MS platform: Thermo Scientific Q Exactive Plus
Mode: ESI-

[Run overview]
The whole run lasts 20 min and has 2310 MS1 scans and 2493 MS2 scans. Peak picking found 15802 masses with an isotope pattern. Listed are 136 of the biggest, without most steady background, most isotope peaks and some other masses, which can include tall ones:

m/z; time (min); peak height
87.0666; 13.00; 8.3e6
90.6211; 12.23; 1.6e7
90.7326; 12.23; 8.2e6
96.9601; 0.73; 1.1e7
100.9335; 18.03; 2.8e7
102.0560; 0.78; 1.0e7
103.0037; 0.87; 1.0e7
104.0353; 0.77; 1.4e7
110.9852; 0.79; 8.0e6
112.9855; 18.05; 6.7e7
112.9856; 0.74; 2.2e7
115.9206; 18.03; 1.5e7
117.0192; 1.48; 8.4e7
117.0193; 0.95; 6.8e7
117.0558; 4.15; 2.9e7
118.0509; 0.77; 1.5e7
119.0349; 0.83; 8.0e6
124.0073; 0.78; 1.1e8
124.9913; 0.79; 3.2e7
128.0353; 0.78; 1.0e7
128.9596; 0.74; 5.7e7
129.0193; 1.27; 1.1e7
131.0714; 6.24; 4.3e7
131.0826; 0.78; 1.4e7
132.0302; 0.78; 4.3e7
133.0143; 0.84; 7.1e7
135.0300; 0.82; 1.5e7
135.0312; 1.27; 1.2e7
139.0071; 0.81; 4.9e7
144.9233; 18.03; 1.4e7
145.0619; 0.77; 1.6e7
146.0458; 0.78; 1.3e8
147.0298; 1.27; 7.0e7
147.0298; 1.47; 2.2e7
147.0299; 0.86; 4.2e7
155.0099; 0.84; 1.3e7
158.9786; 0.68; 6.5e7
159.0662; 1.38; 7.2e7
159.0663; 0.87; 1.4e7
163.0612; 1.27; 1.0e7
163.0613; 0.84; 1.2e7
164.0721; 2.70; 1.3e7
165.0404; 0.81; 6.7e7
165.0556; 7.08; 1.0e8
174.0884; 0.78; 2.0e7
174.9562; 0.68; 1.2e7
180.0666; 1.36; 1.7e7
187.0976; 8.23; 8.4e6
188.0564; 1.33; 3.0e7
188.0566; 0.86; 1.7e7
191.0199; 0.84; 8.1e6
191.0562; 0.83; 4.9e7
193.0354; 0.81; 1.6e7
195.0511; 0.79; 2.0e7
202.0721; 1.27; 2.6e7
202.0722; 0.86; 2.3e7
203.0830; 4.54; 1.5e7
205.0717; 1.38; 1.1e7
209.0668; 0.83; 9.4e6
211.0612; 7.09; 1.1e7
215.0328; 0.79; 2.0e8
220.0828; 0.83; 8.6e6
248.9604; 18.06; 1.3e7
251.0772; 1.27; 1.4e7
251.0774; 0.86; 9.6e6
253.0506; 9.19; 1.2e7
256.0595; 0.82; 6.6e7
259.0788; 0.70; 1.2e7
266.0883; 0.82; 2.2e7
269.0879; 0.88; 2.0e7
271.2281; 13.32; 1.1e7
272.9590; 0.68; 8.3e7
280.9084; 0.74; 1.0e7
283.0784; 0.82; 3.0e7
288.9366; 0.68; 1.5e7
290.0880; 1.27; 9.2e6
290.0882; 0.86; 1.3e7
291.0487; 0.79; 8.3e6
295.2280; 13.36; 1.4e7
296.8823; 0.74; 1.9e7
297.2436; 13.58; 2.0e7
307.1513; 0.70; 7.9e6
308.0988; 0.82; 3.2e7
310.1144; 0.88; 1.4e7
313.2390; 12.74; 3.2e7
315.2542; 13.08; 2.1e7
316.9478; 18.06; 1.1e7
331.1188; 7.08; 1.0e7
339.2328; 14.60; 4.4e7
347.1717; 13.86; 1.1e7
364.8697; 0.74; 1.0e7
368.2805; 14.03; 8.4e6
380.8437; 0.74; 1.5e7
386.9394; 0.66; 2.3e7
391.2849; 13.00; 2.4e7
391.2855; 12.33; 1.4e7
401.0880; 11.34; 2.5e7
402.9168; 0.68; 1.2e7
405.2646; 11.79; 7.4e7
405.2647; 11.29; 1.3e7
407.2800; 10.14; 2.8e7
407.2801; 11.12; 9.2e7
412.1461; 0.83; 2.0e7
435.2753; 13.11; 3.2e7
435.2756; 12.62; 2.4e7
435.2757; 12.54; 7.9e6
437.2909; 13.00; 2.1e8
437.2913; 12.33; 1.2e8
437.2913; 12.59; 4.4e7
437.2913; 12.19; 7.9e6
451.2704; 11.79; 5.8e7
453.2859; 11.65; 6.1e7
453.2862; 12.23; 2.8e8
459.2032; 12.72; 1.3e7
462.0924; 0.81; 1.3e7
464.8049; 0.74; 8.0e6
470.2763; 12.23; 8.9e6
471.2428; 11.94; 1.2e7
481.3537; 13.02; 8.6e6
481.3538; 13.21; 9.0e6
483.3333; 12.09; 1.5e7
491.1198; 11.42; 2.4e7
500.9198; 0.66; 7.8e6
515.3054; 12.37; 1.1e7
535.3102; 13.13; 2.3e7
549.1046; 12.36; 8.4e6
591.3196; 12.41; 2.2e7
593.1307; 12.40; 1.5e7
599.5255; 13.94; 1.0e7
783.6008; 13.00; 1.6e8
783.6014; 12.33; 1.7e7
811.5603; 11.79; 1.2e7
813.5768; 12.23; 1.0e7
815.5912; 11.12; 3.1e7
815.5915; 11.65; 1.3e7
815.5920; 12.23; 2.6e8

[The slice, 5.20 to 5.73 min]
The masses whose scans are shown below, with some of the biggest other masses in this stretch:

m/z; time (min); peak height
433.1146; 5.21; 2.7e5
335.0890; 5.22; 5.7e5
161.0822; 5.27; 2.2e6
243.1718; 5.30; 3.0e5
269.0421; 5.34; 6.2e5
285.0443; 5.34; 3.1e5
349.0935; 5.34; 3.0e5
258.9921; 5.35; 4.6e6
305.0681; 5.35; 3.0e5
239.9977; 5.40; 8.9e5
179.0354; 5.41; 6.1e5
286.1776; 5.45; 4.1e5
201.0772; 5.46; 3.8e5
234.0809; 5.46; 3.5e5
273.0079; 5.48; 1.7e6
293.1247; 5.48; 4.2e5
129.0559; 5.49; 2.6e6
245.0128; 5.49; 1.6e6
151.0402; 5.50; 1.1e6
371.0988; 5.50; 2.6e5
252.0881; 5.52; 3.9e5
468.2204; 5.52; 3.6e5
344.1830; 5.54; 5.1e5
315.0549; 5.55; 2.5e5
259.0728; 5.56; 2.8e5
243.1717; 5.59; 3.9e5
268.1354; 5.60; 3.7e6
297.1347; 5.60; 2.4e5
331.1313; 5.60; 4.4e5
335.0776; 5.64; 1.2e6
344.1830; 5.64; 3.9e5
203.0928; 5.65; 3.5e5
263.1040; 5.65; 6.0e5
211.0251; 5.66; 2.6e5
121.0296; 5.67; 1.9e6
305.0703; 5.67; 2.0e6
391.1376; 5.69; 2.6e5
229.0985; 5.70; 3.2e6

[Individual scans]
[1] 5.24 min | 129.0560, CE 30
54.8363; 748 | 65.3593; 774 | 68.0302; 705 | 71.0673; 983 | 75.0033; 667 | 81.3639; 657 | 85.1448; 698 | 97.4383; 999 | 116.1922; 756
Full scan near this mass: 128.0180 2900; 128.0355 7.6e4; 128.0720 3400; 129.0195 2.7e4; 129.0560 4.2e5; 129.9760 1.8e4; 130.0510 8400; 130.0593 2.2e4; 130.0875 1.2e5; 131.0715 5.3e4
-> Best ion formula, uncertain: C6H9O3-. Much of the strong signal is not assigned to this ion.

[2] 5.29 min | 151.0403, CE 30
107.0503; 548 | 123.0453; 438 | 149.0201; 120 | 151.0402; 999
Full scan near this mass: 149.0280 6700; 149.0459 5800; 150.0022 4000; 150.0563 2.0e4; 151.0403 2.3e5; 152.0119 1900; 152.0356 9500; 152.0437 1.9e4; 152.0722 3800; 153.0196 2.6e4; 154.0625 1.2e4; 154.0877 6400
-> Ion C8H7O3-, likely [M-H]- of C8H8O3; structure open.
Peak formulas, by exact mass:
  m/z 107.0503 C7H7O-
  m/z 123.0453 C7H7O2-
  m/z 151.0402 precursor
Structure candidates for C8H8O3 [M-H]-, most likely first:
  4-hydroxyphenylacetic acid, O=C(O)Cc1ccc(O)cc1 0.41
  Orsellinaldehyde, Cc1cc(O)cc(O)c1C=O 0.19
  Atranol, Cc1cc(O)c(C=O)c(O)c1 0.06
  not listed 0.34

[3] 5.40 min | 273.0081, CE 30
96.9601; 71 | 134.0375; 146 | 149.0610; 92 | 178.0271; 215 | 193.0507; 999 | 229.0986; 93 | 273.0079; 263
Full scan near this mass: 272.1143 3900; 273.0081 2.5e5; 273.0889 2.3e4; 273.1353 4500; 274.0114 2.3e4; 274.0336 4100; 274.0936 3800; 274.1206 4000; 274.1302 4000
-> Ion C10H9O7S-, likely [M-H]- of C10H10O7S; structure open. Likely class: Cinnamic acids and derivatives.
Peak formulas, by exact mass:
  m/z 96.9601 HO4S-
  m/z 134.0375 C8H6O2-•
  m/z 149.0610 C9H9O2-
  m/z 178.0271 C9H6O4-•
  m/z 193.0507 C10H9O4-
  m/z 273.0079 precursor
Structure candidates for C10H10O7S [M-H]-, most likely first:
  ferulic acid 4-sulfate, COc1cc(C=CC(=O)O)ccc1OS(=O)(=O)O 0.48
  Isoferulic acid 3-sulfate, COc1ccc(C=CC(=O)O)cc1OS(=O)(=O)O 0.09
  not listed 0.43

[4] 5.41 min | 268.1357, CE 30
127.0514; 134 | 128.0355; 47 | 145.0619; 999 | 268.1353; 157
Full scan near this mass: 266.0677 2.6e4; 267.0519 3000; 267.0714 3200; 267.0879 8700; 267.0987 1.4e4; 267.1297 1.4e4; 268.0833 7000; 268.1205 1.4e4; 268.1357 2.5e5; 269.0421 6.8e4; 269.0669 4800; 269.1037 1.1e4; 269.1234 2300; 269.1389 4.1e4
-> No confident match or formula.

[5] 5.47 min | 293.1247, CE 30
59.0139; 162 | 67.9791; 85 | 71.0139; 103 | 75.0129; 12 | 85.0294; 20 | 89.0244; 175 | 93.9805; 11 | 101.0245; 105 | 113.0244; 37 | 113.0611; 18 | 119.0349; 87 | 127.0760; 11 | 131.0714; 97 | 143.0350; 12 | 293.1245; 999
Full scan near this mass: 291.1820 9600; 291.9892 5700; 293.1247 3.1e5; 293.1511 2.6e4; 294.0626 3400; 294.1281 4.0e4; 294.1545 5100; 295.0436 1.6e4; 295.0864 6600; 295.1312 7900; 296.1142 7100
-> Ion C12H21O8-, likely [M-H]- of C12H22O8; structure open.
Peak formulas, by exact mass:
  m/z 59.0139 C2H3O2-
  m/z 71.0139 C3H3O2-
  m/z 85.0294 C4H5O2-
  m/z 89.0244 C3H5O3-
  m/z 101.0245 C4H5O3-
  m/z 113.0244 C5H5O3-
  m/z 113.0611 C6H9O2-
  m/z 119.0349 C4H7O4-
  m/z 127.0760 C7H11O2-
  m/z 131.0714 C6H11O3-
  m/z 143.0350 C6H7O4-
  m/z 293.1245 precursor

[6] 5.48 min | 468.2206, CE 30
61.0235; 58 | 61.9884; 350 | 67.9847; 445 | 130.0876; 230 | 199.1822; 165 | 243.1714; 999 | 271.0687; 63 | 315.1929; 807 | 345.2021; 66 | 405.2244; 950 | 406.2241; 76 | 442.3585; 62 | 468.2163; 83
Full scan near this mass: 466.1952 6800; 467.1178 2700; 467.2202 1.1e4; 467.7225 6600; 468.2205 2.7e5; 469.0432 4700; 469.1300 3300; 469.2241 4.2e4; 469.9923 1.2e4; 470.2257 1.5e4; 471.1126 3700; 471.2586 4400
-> Tentative formulas, best first: C18H34N3O11-, score 0.69. Assuming C18H34N3O11-: fragments: 345.2021 C16H29N2O6-, 315.1929 C15H27N2O5-, 243.1714 C12H23N2O3-, 199.1822 C11H23N2O-, 130.0876 C6H12NO2-.

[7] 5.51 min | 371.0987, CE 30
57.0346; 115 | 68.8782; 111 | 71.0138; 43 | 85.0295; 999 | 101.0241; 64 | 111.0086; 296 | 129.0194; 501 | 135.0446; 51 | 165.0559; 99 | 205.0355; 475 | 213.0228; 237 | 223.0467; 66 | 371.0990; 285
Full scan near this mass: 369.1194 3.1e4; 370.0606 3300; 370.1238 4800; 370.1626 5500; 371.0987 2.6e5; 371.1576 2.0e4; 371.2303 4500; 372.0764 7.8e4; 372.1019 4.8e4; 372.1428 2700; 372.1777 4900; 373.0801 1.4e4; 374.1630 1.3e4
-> Ion C16H19O10-, likely [M-H]- of C16H20O10; structure open.
Peak formulas, by exact mass:
  m/z 57.0346 C3H5O-
  m/z 71.0138 C3H3O2-
  m/z 85.0295 C4H5O2-
  m/z 101.0241 C4H5O3-
  m/z 111.0086 C5H3O3-
  m/z 129.0194 C5H5O4-
  m/z 135.0446 C8H7O2-
  m/z 165.0559 C9H9O3-
  m/z 205.0355 C7H9O7-
  m/z 223.0467 C7H11O8-
  m/z 371.0990 precursor

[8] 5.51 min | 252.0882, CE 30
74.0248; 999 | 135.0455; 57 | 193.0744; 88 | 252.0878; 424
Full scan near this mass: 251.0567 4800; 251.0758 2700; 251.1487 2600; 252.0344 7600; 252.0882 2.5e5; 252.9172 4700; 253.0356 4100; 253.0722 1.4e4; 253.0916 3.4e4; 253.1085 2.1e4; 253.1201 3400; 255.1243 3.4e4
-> Ion C12H14NO5-, likely [M-H]- of C12H15NO5; structure open. Likely class: Carboxylic acids and derivatives.
Peak formulas, by exact mass:
  m/z 74.0248 C2H4NO2-
  m/z 135.0455 C8H7O2-
  m/z 252.0878 precursor
Structure candidates for C12H15NO5 [M-H]-, most likely first:
  2-[3-(3-hydroxy-4-methoxyphenyl)propanoylamino]acetic acid, COc1ccc(CCC(=O)NCC(=O)O)cc1O (in silico) 0.07
  2-[3-(4-hydroxy-3-methoxyphenyl)propanoylamino]acetic acid, COc1cc(CCC(=O)NCC(=O)O)ccc1O (in silico) 0.04
  not listed 0.89

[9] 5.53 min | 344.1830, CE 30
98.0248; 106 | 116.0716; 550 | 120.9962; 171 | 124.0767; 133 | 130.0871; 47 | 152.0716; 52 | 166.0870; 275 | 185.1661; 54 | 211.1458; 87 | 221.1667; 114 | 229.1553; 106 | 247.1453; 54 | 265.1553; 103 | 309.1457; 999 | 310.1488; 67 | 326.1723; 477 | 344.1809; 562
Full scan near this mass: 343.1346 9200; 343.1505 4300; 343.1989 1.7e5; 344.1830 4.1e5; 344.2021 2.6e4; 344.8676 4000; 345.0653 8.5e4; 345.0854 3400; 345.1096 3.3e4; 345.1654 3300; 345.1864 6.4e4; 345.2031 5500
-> Ion C15H26N3O6-, likely [M-H]- of C15H27N3O6; structure open. Likely class: Polypeptides.
Peak formulas, by exact mass:
  m/z 98.0248 C4H4NO2-
  m/z 116.0716 C5H10NO2-
  m/z 124.0767 C7H10NO-
  m/z 130.0871 C6H12NO2-
  m/z 152.0716 C8H10NO2-
  m/z 166.0870 C9H12NO2-
  m/z 185.1661 C10H21N2O-
  m/z 211.1458 C11H19N2O2-
  m/z 221.1667 C13H21N2O-
  m/z 229.1553 C11H21N2O3-
  m/z 247.1453 C14H19N2O2-
  m/z 265.1553 C14H21N2O3-
  m/z 309.1457 C15H21N2O5-
  m/z 326.1723 C15H24N3O5-
  m/z 344.1809 precursor
Structure candidates for C15H27N3O6 [M-H]-, most likely first:
  Asp-Leu-Val, CC(C)CC(NC(=O)C(N)CC(=O)O)C(=O)NC(C(=O)O)C(C)C 0.08
  Asp-Val-Ile, CCC(C)C(NC(=O)C(NC(=O)C(N)CC(=O)O)C(C)C)C(=O)O 0.07
  Asp-Val-Leu, CC(C)CC(NC(=O)C(NC(=O)C(N)CC(=O)O)C(C)C)C(=O)O 0.06
  Asp-Ile-Val, CCC(C)C(NC(=O)C(N)CC(=O)O)C(=O)NC(C(=O)O)C(C)C 0.04
  not listed 0.75

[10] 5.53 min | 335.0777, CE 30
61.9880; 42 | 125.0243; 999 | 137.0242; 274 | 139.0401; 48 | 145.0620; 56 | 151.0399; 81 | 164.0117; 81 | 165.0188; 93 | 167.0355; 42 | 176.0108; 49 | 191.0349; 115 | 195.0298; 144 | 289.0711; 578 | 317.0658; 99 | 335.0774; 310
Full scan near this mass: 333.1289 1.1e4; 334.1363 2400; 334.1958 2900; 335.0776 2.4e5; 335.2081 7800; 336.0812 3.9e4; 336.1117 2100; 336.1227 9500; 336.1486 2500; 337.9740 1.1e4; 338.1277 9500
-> Composition C16H15O8-; not identified further.
Peak formulas, by exact mass:
  m/z 125.0243 C6H5O3-
  m/z 137.0242 C7H5O3-
  m/z 139.0401 C7H7O3-
  m/z 151.0399 C8H7O3-
  m/z 165.0188 C8H5O4-
  m/z 167.0355 C8H7O4-
  m/z 191.0349 C10H7O4-
  m/z 195.0298 C9H7O5-
  m/z 289.0711 C15H13O6-
  m/z 317.0658 C16H13O7-
  m/z 335.0774 precursor

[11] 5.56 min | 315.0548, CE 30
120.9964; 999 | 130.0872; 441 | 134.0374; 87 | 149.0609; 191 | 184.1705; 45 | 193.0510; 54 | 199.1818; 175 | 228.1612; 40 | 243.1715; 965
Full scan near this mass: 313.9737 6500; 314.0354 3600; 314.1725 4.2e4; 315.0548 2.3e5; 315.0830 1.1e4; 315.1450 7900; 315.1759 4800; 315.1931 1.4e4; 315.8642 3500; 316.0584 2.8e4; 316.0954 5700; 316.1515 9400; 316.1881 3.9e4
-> Composition C13H15O7S-; not identified further. This scan alone may not settle the call.

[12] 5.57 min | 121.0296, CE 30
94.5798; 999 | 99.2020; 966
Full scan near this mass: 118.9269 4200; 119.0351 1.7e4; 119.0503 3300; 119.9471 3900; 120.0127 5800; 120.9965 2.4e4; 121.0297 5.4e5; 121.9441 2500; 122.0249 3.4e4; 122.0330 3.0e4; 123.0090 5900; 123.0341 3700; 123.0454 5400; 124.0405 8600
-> Composition C7H5O2-; not identified further. This scan alone may not settle the call. Much of the strong signal is not assigned to this ion.

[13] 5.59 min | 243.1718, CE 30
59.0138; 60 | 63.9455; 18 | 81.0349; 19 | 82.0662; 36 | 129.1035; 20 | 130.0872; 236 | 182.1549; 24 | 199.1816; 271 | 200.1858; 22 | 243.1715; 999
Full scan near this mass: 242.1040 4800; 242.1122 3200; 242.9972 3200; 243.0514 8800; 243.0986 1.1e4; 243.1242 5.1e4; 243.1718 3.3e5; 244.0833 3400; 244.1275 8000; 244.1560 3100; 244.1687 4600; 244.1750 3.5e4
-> Composition C12H23N2O3-; not identified further. Likely class: Carboxylic acids and derivatives.
Peak formulas, by exact mass:
  m/z 59.0138 C2H3O2-
  m/z 81.0349 C5H5O-
  m/z 82.0662 C5H8N-
  m/z 129.1035 C6H13N2O-
  m/z 130.0872 C6H12NO2-
  m/z 182.1549 C11H20NO-
  m/z 199.1816 C11H23N2O-
  m/z 243.1715 precursor

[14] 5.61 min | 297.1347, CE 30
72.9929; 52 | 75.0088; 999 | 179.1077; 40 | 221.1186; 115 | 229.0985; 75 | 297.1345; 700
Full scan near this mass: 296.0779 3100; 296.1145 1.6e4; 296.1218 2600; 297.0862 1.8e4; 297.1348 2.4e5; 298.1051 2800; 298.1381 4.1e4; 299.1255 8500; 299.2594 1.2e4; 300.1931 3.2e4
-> Ion C15H21O6-, likely [M-H]- of C15H22O6; structure open.
Peak formulas, by exact mass:
  m/z 72.9929 C2HO3-
  m/z 75.0088 C2H3O3-
  m/z 179.1077 C11H15O2-
  m/z 221.1186 C13H17O3-
  m/z 297.1345 precursor

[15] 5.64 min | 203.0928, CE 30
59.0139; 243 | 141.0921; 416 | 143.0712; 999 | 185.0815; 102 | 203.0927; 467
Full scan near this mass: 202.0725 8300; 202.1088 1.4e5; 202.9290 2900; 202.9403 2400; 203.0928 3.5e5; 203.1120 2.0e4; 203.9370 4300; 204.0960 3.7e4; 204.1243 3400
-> Composition C9H15O5-; not identified further. Likely class: Hydroxy acids and derivatives.
Peak formulas, by exact mass:
  m/z 59.0139 C2H3O2-
  m/z 141.0921 C8H13O2-
  m/z 143.0712 C7H11O3-
  m/z 185.0815 C9H13O4-
  m/z 203.0927 precursor

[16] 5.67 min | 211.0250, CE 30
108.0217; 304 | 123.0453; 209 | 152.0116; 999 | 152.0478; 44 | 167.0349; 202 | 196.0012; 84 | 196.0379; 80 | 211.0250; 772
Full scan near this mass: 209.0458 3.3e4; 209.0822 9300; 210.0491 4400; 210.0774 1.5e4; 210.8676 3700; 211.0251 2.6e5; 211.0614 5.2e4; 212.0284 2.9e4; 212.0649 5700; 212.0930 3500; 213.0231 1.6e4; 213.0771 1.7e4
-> Composition C9H7O6-; not identified further. Likely class: Benzene and substituted derivatives.
Peak formulas, by exact mass:
  m/z 108.0217 C6H4O2-•
  m/z 123.0453 C7H7O2-
  m/z 152.0116 C7H4O4-•
  m/z 167.0349 C8H7O4-
  m/z 211.0250 precursor

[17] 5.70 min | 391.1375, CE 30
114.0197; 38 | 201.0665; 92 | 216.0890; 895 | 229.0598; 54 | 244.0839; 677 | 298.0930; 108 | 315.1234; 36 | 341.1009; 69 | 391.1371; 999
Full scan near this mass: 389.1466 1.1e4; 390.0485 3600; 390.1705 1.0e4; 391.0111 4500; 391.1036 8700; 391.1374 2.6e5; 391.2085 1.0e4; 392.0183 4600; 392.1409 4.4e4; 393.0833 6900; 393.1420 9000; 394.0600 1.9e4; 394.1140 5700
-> Likely COC(=O)NC(C(=O)OC)C(O)Cc1c(C)nc2n(C)c3nc[nH]c3c(=O)n12 (C16H20N6O6, [M-H]-). Likely class: Carboxylic acids and derivatives.
Peak formulas, by exact mass:
  m/z 114.0197 C4H4NO3-
  m/z 201.0665 C11H9N2O2-
  m/z 216.0890 C10H10N5O- (piece *Cc1c(C)nc2n(C)c3nc[nH]c3c(=O)n12)
  m/z 244.0839 C11H10N5O2- (piece *C(O)Cc1c(C)nc2n(C)c3nc[nH]c3c(=O)n12)
  m/z 298.0930 C11H14N4O6-•
  m/z 341.1009 C15H13N6O4-
  m/z 391.1371 precursor
Structure candidates for C16H20N6O6 [M-H]-, most likely first:
  COC(=O)NC(C(=O)OC)C(O)Cc1c(C)nc2n(C)c3nc[nH]c3c(=O)n12 0.74
  not listed 0.26

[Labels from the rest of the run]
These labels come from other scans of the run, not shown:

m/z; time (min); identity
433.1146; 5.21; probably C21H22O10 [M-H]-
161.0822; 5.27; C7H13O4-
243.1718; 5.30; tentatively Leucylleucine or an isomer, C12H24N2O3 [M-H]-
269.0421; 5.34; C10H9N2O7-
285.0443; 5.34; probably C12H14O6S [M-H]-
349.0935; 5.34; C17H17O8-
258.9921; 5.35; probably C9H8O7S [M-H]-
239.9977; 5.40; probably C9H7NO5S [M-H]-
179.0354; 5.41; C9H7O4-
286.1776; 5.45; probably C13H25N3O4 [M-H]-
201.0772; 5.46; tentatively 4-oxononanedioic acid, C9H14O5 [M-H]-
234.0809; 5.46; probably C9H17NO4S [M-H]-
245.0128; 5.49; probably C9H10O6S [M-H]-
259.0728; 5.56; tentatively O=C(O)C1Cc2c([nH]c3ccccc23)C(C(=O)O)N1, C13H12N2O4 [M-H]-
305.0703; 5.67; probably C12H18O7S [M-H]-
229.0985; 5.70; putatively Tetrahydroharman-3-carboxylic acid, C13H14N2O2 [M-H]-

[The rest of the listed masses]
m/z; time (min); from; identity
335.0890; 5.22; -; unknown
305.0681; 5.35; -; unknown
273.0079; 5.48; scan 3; probably C10H10O7S [M-H]-
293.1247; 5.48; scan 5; probably C12H22O8 [M-H]-
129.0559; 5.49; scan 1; tentatively C6H9O3- (the spectrum may be mixed)
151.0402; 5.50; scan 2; probably C8H8O3 [M-H]-
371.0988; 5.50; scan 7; probably C16H20O10 [M-H]-
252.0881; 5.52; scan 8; probably C12H15NO5 [M-H]-
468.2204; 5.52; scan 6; unknown
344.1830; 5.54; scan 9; probably C15H27N3O6 [M-H]-
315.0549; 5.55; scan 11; probably C13H15O7S-
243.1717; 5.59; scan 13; C12H23N2O3-
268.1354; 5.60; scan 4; unknown
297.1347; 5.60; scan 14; probably C15H22O6 [M-H]-
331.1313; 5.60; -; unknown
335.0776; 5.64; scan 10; C16H15O8-
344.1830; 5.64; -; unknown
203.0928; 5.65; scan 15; C9H15O5-
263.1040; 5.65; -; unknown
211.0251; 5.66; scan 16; C9H7O6-
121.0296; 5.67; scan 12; probably C7H5O2- (the spectrum may be mixed)
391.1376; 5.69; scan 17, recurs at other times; likely COC(=O)NC(C(=O)OC)C(O)Cc1c(C)nc2n(C)c3nc[nH]c3c(=O)n12, C16H20N6O6 [M-H]- (perhaps background, or a peak's tail)